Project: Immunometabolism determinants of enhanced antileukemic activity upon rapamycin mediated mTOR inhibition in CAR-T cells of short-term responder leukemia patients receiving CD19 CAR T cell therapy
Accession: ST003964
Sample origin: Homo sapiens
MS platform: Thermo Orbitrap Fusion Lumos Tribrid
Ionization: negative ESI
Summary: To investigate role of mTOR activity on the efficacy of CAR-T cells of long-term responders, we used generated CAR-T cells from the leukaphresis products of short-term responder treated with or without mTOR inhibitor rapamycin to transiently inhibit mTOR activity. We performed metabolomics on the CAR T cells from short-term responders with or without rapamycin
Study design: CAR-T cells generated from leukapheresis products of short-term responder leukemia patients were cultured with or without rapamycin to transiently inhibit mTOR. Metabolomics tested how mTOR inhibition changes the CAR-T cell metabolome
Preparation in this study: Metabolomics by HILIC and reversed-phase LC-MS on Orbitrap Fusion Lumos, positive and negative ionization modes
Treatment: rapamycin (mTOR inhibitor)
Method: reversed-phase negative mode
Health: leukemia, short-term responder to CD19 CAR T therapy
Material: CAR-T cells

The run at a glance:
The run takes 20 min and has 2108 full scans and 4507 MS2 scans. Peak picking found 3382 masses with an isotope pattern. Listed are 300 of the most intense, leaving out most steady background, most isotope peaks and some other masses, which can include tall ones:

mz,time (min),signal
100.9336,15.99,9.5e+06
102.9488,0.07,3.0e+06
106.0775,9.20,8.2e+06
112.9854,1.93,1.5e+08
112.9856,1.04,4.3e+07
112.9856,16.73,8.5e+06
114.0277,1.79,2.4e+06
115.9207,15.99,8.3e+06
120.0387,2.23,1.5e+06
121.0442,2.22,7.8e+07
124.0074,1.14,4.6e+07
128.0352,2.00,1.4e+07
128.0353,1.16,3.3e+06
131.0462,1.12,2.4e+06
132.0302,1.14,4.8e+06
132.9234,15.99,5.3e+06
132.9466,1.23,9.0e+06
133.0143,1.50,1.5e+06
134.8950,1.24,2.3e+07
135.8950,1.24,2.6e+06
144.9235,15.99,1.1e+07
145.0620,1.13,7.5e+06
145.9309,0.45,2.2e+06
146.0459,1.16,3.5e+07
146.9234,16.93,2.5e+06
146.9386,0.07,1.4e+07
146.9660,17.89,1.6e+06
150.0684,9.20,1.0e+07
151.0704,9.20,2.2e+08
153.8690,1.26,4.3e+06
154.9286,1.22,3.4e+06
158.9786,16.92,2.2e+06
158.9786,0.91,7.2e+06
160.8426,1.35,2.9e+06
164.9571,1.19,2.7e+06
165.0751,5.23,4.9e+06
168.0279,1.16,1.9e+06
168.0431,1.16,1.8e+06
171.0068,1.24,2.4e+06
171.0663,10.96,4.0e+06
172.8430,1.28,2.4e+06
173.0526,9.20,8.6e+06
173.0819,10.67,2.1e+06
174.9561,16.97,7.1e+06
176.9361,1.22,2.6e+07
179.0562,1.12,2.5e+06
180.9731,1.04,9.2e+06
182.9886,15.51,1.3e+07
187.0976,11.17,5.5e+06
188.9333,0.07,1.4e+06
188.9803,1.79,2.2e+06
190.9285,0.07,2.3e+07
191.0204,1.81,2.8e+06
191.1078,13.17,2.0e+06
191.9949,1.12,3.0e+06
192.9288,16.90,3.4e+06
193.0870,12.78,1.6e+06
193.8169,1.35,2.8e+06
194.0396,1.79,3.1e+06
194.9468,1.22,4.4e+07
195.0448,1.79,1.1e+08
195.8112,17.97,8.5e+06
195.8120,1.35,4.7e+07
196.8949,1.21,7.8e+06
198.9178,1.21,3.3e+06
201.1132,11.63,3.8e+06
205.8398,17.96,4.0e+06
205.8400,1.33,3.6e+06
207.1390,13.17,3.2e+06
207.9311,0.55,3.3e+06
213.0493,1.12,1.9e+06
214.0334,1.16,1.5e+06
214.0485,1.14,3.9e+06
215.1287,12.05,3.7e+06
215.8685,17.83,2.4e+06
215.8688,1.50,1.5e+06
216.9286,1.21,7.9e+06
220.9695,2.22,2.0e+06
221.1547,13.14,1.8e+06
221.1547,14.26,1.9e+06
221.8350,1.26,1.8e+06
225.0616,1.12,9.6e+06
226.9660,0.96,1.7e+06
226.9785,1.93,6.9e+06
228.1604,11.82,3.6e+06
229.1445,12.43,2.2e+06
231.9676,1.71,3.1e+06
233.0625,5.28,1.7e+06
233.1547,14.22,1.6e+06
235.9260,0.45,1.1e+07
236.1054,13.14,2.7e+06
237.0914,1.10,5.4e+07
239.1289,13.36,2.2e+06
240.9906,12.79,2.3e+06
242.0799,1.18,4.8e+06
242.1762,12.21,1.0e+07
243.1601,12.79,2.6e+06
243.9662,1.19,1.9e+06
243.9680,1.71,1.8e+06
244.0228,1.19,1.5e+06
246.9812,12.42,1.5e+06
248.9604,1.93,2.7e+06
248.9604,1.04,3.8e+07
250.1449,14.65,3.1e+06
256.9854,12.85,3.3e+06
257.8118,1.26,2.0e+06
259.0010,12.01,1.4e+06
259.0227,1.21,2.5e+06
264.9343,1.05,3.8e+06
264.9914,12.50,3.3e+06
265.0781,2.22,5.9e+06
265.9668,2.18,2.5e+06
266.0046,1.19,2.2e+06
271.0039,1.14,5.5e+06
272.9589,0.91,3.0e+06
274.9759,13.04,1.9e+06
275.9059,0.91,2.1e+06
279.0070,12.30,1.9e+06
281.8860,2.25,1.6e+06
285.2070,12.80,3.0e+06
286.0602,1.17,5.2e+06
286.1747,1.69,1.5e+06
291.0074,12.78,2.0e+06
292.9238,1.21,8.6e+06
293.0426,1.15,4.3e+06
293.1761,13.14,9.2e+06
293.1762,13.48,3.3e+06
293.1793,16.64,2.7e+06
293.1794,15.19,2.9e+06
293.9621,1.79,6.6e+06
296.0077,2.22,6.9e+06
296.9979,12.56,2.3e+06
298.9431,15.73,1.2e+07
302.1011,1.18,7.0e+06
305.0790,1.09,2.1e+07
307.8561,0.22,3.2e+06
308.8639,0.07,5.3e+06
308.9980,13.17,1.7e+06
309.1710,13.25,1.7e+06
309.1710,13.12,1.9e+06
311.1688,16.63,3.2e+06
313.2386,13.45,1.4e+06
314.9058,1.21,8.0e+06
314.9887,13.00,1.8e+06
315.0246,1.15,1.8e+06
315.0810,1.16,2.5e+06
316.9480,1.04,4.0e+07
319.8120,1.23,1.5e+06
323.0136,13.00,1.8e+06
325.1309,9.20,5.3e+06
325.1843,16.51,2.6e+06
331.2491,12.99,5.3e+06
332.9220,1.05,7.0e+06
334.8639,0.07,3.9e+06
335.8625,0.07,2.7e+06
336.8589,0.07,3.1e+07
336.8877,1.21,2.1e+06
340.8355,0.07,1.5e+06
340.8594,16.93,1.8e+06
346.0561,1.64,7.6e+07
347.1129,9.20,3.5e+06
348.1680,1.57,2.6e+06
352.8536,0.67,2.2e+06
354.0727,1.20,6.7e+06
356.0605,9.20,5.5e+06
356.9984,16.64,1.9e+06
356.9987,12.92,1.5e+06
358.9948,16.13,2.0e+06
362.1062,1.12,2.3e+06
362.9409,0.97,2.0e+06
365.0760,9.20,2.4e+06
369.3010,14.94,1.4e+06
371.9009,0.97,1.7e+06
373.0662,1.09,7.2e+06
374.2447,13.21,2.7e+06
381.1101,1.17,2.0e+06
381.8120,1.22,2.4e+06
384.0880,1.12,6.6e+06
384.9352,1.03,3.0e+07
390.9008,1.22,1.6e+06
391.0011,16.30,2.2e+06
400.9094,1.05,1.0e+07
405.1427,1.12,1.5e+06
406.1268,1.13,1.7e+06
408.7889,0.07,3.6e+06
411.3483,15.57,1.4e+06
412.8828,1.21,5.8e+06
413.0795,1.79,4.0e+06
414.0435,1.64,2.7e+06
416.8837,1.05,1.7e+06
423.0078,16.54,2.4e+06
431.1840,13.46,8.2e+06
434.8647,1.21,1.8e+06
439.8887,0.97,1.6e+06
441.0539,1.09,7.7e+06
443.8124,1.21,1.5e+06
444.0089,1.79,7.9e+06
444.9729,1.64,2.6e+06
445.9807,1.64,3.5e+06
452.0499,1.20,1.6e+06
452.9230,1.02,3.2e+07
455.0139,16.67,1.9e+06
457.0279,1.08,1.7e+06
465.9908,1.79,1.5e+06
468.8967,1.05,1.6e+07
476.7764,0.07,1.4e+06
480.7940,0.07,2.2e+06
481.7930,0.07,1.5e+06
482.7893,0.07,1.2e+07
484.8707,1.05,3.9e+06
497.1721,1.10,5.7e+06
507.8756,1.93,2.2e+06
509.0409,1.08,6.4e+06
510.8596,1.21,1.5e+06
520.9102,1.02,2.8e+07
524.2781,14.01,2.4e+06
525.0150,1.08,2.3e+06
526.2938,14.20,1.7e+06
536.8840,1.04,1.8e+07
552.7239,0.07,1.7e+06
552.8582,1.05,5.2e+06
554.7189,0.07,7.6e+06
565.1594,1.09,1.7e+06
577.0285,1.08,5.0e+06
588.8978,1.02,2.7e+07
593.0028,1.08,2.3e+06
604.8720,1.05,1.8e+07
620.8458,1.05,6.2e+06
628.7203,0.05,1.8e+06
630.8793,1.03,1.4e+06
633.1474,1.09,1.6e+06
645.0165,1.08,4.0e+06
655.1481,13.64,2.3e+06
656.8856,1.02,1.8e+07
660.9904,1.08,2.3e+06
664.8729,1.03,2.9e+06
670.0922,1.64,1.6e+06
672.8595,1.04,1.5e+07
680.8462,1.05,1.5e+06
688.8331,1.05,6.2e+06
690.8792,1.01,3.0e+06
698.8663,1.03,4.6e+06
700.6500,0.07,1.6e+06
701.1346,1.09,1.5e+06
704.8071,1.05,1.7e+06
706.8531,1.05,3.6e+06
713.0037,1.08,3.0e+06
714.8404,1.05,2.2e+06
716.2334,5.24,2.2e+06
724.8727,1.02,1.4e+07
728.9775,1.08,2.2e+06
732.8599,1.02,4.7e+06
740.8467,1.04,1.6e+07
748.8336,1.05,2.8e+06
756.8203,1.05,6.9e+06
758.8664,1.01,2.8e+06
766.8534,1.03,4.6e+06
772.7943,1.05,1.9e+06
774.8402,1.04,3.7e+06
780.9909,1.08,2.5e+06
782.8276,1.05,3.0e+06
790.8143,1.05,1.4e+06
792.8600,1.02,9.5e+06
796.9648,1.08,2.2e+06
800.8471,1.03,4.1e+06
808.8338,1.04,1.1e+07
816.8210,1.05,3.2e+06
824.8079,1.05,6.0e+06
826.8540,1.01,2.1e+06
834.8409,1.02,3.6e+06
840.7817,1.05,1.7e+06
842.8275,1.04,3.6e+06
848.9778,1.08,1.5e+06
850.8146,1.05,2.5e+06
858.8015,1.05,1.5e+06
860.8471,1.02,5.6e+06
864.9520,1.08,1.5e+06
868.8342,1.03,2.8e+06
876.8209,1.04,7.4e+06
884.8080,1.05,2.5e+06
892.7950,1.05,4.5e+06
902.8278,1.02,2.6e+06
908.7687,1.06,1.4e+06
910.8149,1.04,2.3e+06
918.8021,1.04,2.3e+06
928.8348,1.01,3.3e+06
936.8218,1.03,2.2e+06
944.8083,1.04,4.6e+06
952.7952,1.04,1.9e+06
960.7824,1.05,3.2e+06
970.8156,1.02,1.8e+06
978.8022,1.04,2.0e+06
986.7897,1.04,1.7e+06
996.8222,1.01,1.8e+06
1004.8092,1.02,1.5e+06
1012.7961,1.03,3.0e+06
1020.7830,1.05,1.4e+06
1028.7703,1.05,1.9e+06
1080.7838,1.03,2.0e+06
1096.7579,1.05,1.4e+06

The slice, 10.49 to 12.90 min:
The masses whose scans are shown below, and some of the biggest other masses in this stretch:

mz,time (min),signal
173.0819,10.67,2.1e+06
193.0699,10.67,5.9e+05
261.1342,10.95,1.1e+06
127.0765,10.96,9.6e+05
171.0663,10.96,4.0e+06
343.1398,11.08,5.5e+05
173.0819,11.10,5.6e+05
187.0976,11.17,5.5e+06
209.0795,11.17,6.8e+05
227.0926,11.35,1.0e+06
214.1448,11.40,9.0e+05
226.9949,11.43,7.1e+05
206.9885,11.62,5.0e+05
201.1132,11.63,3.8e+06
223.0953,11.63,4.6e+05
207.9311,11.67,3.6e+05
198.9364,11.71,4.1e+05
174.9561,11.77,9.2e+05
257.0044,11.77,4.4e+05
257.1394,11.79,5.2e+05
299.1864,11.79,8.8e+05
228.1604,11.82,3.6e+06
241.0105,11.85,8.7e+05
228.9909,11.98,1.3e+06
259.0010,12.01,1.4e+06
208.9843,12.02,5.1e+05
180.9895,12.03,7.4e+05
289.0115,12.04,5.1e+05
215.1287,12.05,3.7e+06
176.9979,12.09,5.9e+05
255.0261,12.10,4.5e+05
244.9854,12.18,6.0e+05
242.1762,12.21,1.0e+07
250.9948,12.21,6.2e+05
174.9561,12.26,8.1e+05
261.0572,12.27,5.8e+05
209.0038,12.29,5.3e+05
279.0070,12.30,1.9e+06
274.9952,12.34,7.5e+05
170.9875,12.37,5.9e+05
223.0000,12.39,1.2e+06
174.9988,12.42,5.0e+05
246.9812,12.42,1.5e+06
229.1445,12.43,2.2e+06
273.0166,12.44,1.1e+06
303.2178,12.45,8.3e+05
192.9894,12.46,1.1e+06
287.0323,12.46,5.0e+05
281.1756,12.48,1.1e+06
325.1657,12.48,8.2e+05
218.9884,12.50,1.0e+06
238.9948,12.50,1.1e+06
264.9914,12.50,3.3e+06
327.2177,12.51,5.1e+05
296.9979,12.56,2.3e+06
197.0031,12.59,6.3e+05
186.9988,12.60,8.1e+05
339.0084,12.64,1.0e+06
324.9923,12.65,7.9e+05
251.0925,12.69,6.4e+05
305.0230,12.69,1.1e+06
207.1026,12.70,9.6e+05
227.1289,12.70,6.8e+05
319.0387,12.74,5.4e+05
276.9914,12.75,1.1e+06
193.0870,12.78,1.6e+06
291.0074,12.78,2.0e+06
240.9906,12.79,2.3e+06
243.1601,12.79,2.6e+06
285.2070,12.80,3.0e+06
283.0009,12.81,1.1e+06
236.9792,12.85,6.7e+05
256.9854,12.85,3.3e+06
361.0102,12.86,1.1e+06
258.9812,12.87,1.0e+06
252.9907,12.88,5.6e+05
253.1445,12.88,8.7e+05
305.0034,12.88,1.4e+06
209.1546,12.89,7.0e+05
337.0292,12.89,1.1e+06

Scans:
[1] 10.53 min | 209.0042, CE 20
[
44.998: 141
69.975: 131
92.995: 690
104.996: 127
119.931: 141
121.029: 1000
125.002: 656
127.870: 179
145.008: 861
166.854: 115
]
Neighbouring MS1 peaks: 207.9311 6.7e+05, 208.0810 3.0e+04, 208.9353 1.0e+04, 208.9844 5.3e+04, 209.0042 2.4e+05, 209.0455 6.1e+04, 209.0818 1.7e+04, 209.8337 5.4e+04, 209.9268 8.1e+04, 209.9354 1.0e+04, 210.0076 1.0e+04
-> Ion formula probably C5H3F6O2-. This spectrum alone may not be enough to confirm it.
Assigned peaks:
- 145.008 = C4H2F5- loss of CHFO2
- 125.002 = C4HF4- loss of CH2F2O2
- 104.996 = C4F3-
- 92.995 = C3F3-
- 44.998 = CHO2-

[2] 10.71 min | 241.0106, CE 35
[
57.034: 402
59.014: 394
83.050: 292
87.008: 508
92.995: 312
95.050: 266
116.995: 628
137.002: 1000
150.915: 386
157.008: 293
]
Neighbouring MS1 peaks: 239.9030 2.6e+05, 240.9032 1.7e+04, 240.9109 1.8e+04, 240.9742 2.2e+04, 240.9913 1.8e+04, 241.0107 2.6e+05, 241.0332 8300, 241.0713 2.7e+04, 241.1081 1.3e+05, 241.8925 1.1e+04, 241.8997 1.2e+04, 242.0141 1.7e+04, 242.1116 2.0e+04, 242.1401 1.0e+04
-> Composition C6H4F7O2-; not identified further. A better scan would help confirm this. Much of the strong signal is not assigned to this ion.

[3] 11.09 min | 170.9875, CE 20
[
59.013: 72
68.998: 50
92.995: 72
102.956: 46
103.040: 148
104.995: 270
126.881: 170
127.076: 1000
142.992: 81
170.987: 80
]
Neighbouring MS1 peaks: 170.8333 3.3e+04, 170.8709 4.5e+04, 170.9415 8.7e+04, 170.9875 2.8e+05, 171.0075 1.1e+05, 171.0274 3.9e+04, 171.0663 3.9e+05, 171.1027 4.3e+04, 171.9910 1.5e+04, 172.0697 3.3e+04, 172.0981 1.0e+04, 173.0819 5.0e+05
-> Ion formula probably C5F5O-. This spectrum alone may not be enough to confirm it. Much of the strong signal is not assigned to this ion. The spectrum may be mixed.

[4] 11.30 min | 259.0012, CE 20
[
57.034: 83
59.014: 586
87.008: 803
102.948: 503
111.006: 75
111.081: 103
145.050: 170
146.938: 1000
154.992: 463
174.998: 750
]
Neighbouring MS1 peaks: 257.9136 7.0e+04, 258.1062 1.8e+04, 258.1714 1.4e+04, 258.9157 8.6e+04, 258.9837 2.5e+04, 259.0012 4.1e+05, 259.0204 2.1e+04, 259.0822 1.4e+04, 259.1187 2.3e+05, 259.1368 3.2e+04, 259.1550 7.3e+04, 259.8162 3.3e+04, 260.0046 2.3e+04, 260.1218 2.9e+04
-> Not annotated. The spectrum may be mixed.

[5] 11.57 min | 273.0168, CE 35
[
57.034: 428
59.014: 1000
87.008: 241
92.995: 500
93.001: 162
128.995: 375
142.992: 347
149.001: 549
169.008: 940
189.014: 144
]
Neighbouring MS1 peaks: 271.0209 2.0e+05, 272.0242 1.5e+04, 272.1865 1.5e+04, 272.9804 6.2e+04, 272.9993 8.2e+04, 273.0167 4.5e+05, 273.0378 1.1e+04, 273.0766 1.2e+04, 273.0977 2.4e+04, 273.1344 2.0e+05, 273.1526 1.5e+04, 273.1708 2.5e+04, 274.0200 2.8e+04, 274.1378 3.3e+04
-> Unassigned.

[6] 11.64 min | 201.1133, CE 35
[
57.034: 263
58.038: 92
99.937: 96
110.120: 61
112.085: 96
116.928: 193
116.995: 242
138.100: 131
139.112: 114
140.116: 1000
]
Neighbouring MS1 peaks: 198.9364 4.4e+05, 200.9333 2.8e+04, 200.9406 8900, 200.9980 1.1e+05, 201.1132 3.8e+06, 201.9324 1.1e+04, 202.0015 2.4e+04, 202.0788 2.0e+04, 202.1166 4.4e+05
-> Ion formula probably C10H17O4-. Much of the strong signal is not assigned to this ion.

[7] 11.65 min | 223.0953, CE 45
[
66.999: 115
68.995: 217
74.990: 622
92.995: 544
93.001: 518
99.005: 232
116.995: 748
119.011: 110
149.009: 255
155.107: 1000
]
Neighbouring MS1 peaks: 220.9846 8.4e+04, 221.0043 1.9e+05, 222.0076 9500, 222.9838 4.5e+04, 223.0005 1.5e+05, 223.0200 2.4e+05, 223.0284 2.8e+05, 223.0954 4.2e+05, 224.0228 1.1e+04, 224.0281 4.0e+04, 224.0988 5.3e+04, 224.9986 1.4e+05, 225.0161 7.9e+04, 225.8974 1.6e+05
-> Ion formula probably C10H16NaO4-. Another ion of the same compound would help confirm this. The spectrum may be mixed.
Assigned peaks:
- 155.107 = C9H15O2- loss of CHNaO2
- 119.011 = C5H4NaO2-
- 92.995 = C3H2NaO2-
- 68.995 = CH2NaO2-

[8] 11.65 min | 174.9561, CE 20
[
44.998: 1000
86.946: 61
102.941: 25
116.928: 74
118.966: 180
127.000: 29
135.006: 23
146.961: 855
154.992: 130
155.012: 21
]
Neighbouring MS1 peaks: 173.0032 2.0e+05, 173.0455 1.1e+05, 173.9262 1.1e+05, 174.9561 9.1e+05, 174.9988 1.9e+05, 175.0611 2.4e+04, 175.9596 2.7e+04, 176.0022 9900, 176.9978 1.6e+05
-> Reads as inorganic or metal-containing ion.

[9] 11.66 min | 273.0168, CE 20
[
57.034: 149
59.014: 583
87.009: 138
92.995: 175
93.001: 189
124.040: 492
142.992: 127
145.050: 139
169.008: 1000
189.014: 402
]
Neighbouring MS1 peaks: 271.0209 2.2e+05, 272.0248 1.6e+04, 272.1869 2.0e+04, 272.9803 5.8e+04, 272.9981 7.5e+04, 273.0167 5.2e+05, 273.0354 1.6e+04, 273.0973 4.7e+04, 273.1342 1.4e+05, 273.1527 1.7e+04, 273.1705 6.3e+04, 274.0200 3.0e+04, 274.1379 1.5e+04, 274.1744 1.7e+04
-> No confident match or formula.

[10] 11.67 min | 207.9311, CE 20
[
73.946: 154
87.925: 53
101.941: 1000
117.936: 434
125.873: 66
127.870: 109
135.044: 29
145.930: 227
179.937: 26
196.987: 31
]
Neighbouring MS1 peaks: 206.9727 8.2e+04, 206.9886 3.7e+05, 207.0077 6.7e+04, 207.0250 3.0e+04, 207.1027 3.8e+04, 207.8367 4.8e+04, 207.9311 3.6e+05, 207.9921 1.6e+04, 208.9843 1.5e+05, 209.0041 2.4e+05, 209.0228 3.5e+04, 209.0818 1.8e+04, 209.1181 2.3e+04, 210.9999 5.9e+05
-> Reads as inorganic or metal-containing ion.

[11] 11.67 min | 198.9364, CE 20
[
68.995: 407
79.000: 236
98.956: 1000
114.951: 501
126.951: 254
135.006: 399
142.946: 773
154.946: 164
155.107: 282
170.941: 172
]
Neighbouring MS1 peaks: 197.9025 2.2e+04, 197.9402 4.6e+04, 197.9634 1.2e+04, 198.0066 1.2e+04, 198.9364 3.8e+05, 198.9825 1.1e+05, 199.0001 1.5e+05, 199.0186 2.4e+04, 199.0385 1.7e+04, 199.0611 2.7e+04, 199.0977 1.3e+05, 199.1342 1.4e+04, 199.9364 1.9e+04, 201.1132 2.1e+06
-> Reads as inorganic or metal-containing ion. A better scan would help confirm this. The spectrum may be mixed.

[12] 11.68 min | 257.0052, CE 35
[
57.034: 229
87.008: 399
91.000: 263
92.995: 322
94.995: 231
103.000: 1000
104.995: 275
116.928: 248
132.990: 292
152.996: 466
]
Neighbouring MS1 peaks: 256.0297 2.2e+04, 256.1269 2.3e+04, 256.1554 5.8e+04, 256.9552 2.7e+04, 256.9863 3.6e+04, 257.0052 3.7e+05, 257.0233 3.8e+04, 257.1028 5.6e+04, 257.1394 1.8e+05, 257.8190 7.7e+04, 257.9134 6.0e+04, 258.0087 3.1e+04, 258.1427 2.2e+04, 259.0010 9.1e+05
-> Ion formula probably C6H4F7O3-.
Assigned peaks:
- 152.996 = C5HF4O-
- 132.990 = C5F3O-
- 104.995 = C4F3-
- 103.000 = C4HF2O-
- 94.995 = C2HF2O2-
- 92.995 = C3F3-
- 91.000 = C3HF2O-
- 87.008 = C3H3O3-

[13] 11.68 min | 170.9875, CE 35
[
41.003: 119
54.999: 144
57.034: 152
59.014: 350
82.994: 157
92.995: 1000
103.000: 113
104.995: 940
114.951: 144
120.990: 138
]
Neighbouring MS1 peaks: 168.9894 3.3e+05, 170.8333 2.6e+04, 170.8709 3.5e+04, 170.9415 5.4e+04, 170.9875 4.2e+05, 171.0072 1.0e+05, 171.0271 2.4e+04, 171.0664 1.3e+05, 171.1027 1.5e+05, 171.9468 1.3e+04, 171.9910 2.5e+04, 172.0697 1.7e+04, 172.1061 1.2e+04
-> Ion formula probably C5F5O-. The spectrum may be mixed.
Assigned peaks:
- 120.990 = C4F3O- loss of CF2
- 104.995 = C4F3- loss of CF2O
- 92.995 = C3F3- loss of C2F2O
- 82.994 = C4FO- loss of CF4
- 54.999 = C3F-

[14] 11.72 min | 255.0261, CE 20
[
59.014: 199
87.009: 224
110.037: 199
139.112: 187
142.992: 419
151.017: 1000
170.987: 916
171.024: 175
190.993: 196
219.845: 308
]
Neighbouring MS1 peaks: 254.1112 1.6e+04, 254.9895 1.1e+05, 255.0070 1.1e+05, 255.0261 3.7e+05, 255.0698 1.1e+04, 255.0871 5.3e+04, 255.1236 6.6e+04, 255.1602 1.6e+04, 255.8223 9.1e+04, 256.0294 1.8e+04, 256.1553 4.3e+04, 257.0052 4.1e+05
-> Unknown. The spectrum may be mixed.

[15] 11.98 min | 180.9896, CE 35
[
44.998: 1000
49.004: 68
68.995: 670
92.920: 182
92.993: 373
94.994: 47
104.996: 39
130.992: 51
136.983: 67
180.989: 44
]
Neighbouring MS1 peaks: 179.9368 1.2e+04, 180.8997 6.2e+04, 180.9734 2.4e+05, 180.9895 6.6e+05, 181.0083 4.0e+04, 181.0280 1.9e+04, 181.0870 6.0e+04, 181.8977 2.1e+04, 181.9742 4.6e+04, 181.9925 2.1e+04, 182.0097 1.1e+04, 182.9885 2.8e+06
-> Ion formula probably C4F7-. Another ion of the same compound would help confirm this. Much of the strong signal is not assigned to this ion.

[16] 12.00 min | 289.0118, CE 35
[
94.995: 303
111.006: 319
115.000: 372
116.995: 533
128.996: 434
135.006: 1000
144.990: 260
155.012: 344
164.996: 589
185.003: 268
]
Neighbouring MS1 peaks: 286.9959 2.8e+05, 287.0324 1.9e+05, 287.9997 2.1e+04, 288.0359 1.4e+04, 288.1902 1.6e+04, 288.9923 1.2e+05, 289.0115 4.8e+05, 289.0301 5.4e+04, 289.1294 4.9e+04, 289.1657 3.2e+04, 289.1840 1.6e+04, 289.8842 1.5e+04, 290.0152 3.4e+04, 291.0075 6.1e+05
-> Tentative formulas, best first: C9H5F3N4O2P- 0.14.

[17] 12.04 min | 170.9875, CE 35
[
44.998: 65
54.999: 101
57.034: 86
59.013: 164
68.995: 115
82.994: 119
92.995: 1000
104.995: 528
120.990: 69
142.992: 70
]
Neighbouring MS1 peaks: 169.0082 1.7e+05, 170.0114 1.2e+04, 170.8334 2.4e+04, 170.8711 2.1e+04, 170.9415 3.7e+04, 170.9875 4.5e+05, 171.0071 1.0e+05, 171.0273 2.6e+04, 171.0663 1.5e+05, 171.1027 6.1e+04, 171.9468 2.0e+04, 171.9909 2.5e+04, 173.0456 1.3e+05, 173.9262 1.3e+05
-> Ion formula probably C5F5O-.
Assigned peaks:
- 142.992 = C4F5- loss of CO
- 120.990 = C4F3O- loss of CF2
- 104.995 = C4F3- loss of CF2O
- 92.995 = C3F3- loss of C2F2O
- 82.994 = C4FO- loss of CF4
- 68.995 = CF3-
- 54.999 = C3F-

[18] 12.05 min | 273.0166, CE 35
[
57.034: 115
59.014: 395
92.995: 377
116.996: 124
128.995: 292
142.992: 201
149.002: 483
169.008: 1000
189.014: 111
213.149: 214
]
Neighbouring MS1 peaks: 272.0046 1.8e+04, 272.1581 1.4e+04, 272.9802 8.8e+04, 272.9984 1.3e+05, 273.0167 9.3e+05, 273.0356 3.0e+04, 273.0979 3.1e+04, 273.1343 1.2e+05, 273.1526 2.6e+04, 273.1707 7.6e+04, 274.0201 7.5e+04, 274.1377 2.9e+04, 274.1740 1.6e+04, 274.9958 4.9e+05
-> Unassigned.

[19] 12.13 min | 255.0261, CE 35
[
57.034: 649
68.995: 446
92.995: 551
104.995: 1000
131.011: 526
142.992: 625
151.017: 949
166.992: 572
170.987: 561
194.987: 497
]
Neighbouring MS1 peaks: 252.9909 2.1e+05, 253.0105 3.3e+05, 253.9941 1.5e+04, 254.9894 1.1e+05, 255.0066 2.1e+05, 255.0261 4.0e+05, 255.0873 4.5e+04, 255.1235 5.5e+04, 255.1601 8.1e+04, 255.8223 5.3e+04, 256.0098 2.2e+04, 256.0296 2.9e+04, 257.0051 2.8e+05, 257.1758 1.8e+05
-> Unassigned. The spectrum may be mixed.

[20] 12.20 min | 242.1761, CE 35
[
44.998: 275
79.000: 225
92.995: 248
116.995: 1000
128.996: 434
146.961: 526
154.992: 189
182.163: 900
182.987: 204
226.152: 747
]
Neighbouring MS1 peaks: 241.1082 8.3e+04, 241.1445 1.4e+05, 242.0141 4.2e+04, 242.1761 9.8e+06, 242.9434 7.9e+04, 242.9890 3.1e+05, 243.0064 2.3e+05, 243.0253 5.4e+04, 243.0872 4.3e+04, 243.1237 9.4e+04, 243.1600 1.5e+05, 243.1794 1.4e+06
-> Composition C13H24NO3-; not identified further. A better scan would help confirm this. Much of the strong signal is not assigned to this ion.

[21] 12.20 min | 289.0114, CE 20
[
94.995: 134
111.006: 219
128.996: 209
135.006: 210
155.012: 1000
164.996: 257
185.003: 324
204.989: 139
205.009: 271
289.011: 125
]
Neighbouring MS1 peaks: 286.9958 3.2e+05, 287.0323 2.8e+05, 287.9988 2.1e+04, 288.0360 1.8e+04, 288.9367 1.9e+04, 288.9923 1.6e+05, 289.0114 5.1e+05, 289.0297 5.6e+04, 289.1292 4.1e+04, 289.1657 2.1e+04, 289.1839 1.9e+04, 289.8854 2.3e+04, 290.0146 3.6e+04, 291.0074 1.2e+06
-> No confident match or formula.

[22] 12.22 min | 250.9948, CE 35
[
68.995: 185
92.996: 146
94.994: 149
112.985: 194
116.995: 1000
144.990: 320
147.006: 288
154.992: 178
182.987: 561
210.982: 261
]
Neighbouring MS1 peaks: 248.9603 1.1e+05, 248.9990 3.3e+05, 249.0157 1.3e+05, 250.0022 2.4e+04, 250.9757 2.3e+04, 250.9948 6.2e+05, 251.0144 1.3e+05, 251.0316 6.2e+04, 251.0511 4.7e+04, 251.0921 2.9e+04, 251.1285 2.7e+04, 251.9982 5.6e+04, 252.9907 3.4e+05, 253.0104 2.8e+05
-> Ion formula probably C7H2F7O2-.
Assigned peaks:
- 154.992 = C5F5- loss of C2H2F2O2
- 116.995 = C5F3-
- 112.985 = C2F3O2-
- 92.996 = C3F3-
- 68.995 = CF3-

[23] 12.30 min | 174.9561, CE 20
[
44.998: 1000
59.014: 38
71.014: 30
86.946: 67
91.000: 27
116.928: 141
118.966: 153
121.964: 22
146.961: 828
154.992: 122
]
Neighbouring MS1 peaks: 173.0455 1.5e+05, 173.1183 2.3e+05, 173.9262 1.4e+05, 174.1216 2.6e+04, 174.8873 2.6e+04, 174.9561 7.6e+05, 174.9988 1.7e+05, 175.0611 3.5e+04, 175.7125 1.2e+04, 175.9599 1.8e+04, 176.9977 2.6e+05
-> Reads as inorganic or metal-containing ion.

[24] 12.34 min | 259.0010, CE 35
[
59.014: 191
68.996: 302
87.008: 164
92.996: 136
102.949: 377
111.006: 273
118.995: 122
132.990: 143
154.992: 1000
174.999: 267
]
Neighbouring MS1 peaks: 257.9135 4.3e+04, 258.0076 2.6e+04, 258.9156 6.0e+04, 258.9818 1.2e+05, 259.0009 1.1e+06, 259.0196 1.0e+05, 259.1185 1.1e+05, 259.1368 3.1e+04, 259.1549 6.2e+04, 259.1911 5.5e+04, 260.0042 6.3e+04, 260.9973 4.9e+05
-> Unknown.

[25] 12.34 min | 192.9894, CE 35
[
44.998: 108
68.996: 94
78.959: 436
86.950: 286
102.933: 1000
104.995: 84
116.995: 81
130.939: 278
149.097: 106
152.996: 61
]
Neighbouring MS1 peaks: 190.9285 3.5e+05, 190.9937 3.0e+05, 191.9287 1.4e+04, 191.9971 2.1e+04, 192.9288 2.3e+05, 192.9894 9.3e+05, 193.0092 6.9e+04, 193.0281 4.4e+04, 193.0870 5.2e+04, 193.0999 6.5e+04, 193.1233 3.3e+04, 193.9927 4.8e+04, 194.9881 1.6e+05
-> Ion formula probably C5F7-. Another ion of the same compound would help confirm this. Much of the strong signal is not assigned to this ion.

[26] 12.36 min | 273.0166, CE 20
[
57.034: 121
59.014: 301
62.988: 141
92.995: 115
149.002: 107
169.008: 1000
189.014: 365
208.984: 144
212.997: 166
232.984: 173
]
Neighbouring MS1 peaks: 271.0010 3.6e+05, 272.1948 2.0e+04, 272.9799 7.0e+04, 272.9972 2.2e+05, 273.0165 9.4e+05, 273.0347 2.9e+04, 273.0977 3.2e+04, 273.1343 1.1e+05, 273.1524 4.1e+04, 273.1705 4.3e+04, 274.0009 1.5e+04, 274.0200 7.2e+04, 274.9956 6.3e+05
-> Unassigned.

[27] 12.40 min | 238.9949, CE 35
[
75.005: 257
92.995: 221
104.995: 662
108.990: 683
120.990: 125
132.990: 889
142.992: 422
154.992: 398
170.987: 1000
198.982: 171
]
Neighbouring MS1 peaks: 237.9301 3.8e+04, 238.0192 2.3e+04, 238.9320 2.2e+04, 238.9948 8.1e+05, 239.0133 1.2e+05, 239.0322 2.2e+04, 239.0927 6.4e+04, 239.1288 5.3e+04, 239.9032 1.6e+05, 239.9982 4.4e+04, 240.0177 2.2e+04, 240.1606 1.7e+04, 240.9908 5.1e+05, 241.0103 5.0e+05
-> Ion formula probably C6H2F7O2-.
Assigned peaks:
- 170.987 = C5F5O- loss of CH2F2O
- 154.992 = C5F5- loss of CH2F2O2
- 142.992 = C4F5- loss of C2H2F2O2
- 120.990 = C4F3O-
- 108.990 = C3F3O-
- 104.995 = C4F3-
- 92.995 = C3F3-
- 75.005 = C3HF2-

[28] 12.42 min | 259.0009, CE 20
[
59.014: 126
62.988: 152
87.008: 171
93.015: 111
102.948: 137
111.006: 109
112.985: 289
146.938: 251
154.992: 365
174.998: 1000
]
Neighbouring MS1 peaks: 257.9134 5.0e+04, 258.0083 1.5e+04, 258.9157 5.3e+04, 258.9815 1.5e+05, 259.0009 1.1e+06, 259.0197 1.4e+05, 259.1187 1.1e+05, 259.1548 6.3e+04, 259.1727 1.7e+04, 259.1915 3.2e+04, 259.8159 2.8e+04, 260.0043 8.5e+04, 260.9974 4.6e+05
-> Unknown.

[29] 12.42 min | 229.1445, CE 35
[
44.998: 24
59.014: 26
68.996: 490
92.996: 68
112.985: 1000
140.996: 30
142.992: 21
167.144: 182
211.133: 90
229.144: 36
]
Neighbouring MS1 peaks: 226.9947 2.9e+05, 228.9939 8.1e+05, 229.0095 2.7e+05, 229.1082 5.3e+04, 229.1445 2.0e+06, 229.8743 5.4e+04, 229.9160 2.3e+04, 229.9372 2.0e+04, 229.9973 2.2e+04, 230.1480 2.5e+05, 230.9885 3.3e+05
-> Composition C12H21O4-; not identified further. Much of the strong signal is not assigned to this ion.

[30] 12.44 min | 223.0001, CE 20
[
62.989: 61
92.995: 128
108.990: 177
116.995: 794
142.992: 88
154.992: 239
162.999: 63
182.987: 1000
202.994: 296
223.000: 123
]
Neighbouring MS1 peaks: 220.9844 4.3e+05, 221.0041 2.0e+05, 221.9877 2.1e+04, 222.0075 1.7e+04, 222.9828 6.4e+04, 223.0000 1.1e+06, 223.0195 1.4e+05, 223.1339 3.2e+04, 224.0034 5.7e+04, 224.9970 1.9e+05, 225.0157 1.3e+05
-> C6H2F7O-; most likely C6H3F7O as [M-H]-. No structure assigned.
Assigned peaks:
- 223.000 = C6H2F7O- (precursor)
- 202.994 = C6HF6O- loss of HF
- 162.999 = C4HF6- loss of C2HFO
- 142.992 = C4F5- loss of C2H2F2O
- 116.995 = C5F3-
- 108.990 = C3F3O-
- 92.995 = C3F3-

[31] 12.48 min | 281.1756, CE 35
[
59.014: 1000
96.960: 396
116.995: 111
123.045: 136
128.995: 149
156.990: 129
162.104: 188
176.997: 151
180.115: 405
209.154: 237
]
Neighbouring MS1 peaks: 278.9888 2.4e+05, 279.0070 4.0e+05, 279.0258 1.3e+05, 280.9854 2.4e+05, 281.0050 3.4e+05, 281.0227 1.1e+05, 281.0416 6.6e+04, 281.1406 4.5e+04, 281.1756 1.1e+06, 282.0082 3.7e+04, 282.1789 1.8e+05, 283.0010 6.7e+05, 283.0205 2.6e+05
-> C16H25O4-; most likely C16H26O4 as [M-H]-. No structure assigned.
Assigned peaks:
- 209.154 = C13H21O2- loss of C3H4O2
- 180.115 = C11H16O2-•
- 162.104 = C11H14O-•
- 123.045 = C7H7O2-
- 59.014 = C2H3O2-

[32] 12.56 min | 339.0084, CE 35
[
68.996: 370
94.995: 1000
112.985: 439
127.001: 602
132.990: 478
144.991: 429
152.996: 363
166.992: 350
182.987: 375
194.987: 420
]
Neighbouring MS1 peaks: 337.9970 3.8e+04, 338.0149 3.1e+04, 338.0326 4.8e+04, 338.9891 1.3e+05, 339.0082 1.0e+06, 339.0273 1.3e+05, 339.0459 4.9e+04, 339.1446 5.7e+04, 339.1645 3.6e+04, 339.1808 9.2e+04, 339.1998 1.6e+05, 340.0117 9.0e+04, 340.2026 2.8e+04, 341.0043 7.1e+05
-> Unassigned.

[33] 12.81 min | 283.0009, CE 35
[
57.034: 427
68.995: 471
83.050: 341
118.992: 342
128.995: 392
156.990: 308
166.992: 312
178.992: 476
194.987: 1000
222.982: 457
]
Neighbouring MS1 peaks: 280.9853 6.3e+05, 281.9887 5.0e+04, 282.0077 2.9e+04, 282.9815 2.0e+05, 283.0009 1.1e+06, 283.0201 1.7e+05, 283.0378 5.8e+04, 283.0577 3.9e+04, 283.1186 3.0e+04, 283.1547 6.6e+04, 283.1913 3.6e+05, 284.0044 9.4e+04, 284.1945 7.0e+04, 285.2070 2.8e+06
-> Not annotated.

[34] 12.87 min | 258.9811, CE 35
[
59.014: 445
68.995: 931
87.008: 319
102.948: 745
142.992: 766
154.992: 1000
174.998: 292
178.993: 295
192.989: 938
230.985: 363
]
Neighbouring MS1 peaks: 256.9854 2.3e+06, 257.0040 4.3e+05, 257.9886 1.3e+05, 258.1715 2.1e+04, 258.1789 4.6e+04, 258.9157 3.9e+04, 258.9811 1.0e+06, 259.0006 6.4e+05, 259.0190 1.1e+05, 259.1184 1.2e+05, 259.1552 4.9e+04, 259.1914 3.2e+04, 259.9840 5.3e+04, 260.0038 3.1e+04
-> Losses from the precursor: CO to 230.985.

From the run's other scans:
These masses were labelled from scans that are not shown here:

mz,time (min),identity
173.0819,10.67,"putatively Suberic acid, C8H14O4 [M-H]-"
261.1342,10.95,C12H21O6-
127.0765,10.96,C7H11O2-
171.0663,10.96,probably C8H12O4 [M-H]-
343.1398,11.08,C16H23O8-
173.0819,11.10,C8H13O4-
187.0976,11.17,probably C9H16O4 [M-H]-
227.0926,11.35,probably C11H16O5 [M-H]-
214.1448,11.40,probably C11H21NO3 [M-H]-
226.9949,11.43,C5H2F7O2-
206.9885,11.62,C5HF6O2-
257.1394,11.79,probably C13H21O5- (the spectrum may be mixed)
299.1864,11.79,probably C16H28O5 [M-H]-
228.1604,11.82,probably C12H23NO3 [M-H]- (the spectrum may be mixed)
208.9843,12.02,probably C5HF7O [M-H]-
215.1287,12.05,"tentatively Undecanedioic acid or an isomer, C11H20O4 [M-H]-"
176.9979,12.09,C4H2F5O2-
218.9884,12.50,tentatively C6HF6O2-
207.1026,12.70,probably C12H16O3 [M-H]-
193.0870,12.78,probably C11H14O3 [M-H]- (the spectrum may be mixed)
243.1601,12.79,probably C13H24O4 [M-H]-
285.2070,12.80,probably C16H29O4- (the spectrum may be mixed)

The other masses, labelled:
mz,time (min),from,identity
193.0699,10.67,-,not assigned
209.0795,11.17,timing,probably [M+Na-2H]- of the molecule that gives 187.0976 (C9H16O4)
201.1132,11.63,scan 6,tentatively C10H17O4- (the spectrum may be mixed)
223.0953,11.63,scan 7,tentatively C10H16NaO4- (the spectrum may be mixed)
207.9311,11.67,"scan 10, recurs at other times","probably an inorganic or metal-containing ion (perhaps background, or a peak's tail)"
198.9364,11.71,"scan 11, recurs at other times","probably an inorganic or metal-containing ion (perhaps background, or a peak's tail)"
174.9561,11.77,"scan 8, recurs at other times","probably an inorganic or metal-containing ion (perhaps background, or a peak's tail)"
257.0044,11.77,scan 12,tentatively C6H4F7O3-
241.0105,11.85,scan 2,probably C6H4F7O2- (the spectrum may be mixed)
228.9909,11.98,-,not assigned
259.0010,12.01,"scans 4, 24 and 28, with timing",probably [M-H+CH3COONa]- of the molecule that gives 176.9979 (C4H3F5O2)
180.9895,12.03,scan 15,tentatively C4F7- (the spectrum may be mixed)
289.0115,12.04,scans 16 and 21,not assigned
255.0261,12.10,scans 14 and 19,not assigned
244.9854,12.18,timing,probably [M-H+HCOONa]- of the molecule that gives 176.9979 (C4H3F5O2)
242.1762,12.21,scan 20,probably C13H24NO3- (the spectrum may be mixed)
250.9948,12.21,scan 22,tentatively C7H2F7O2-
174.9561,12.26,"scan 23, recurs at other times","probably an inorganic or metal-containing ion (perhaps background, or a peak's tail)"
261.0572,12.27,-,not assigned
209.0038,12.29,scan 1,tentatively C5H3F6O2-
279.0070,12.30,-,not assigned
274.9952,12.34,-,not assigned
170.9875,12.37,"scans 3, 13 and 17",tentatively C5F5O- (the spectrum may be mixed)
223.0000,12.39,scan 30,probably C6H3F7O [M-H]-
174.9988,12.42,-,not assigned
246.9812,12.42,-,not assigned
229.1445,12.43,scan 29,probably C12H21O4- (the spectrum may be mixed)
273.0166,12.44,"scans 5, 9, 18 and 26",not assigned
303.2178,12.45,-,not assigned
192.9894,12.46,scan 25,tentatively C5F7- (the spectrum may be mixed)
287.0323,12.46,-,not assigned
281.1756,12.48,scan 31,probably C16H26O4 [M-H]-
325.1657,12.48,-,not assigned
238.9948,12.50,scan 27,tentatively C6H2F7O2-
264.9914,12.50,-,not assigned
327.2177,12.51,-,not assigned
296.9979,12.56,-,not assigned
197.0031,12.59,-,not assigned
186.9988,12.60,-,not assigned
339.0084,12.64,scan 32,not assigned
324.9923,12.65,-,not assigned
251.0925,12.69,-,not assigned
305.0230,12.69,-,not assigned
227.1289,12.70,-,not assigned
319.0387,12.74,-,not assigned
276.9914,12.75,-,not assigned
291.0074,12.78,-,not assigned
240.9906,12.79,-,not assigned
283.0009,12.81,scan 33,not assigned
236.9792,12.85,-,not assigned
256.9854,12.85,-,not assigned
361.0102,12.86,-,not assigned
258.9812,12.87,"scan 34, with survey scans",probably an isotope peak of 256.9854
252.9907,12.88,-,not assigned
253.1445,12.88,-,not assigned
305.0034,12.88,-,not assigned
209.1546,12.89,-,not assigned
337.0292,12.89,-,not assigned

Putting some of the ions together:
- At 11.17 min, 2 masses probably come from one molecule, C9H16O4: 187.0976 [M-H]- and 209.0795 [M+Na-2H]-.
- At 12.09 min, 3 masses probably come from one molecule, C4H3F5O2: 176.9979 [M-H]-, 244.9854 [M-H+HCOONa]- and 259.0010 [M-H+CH3COONa]-.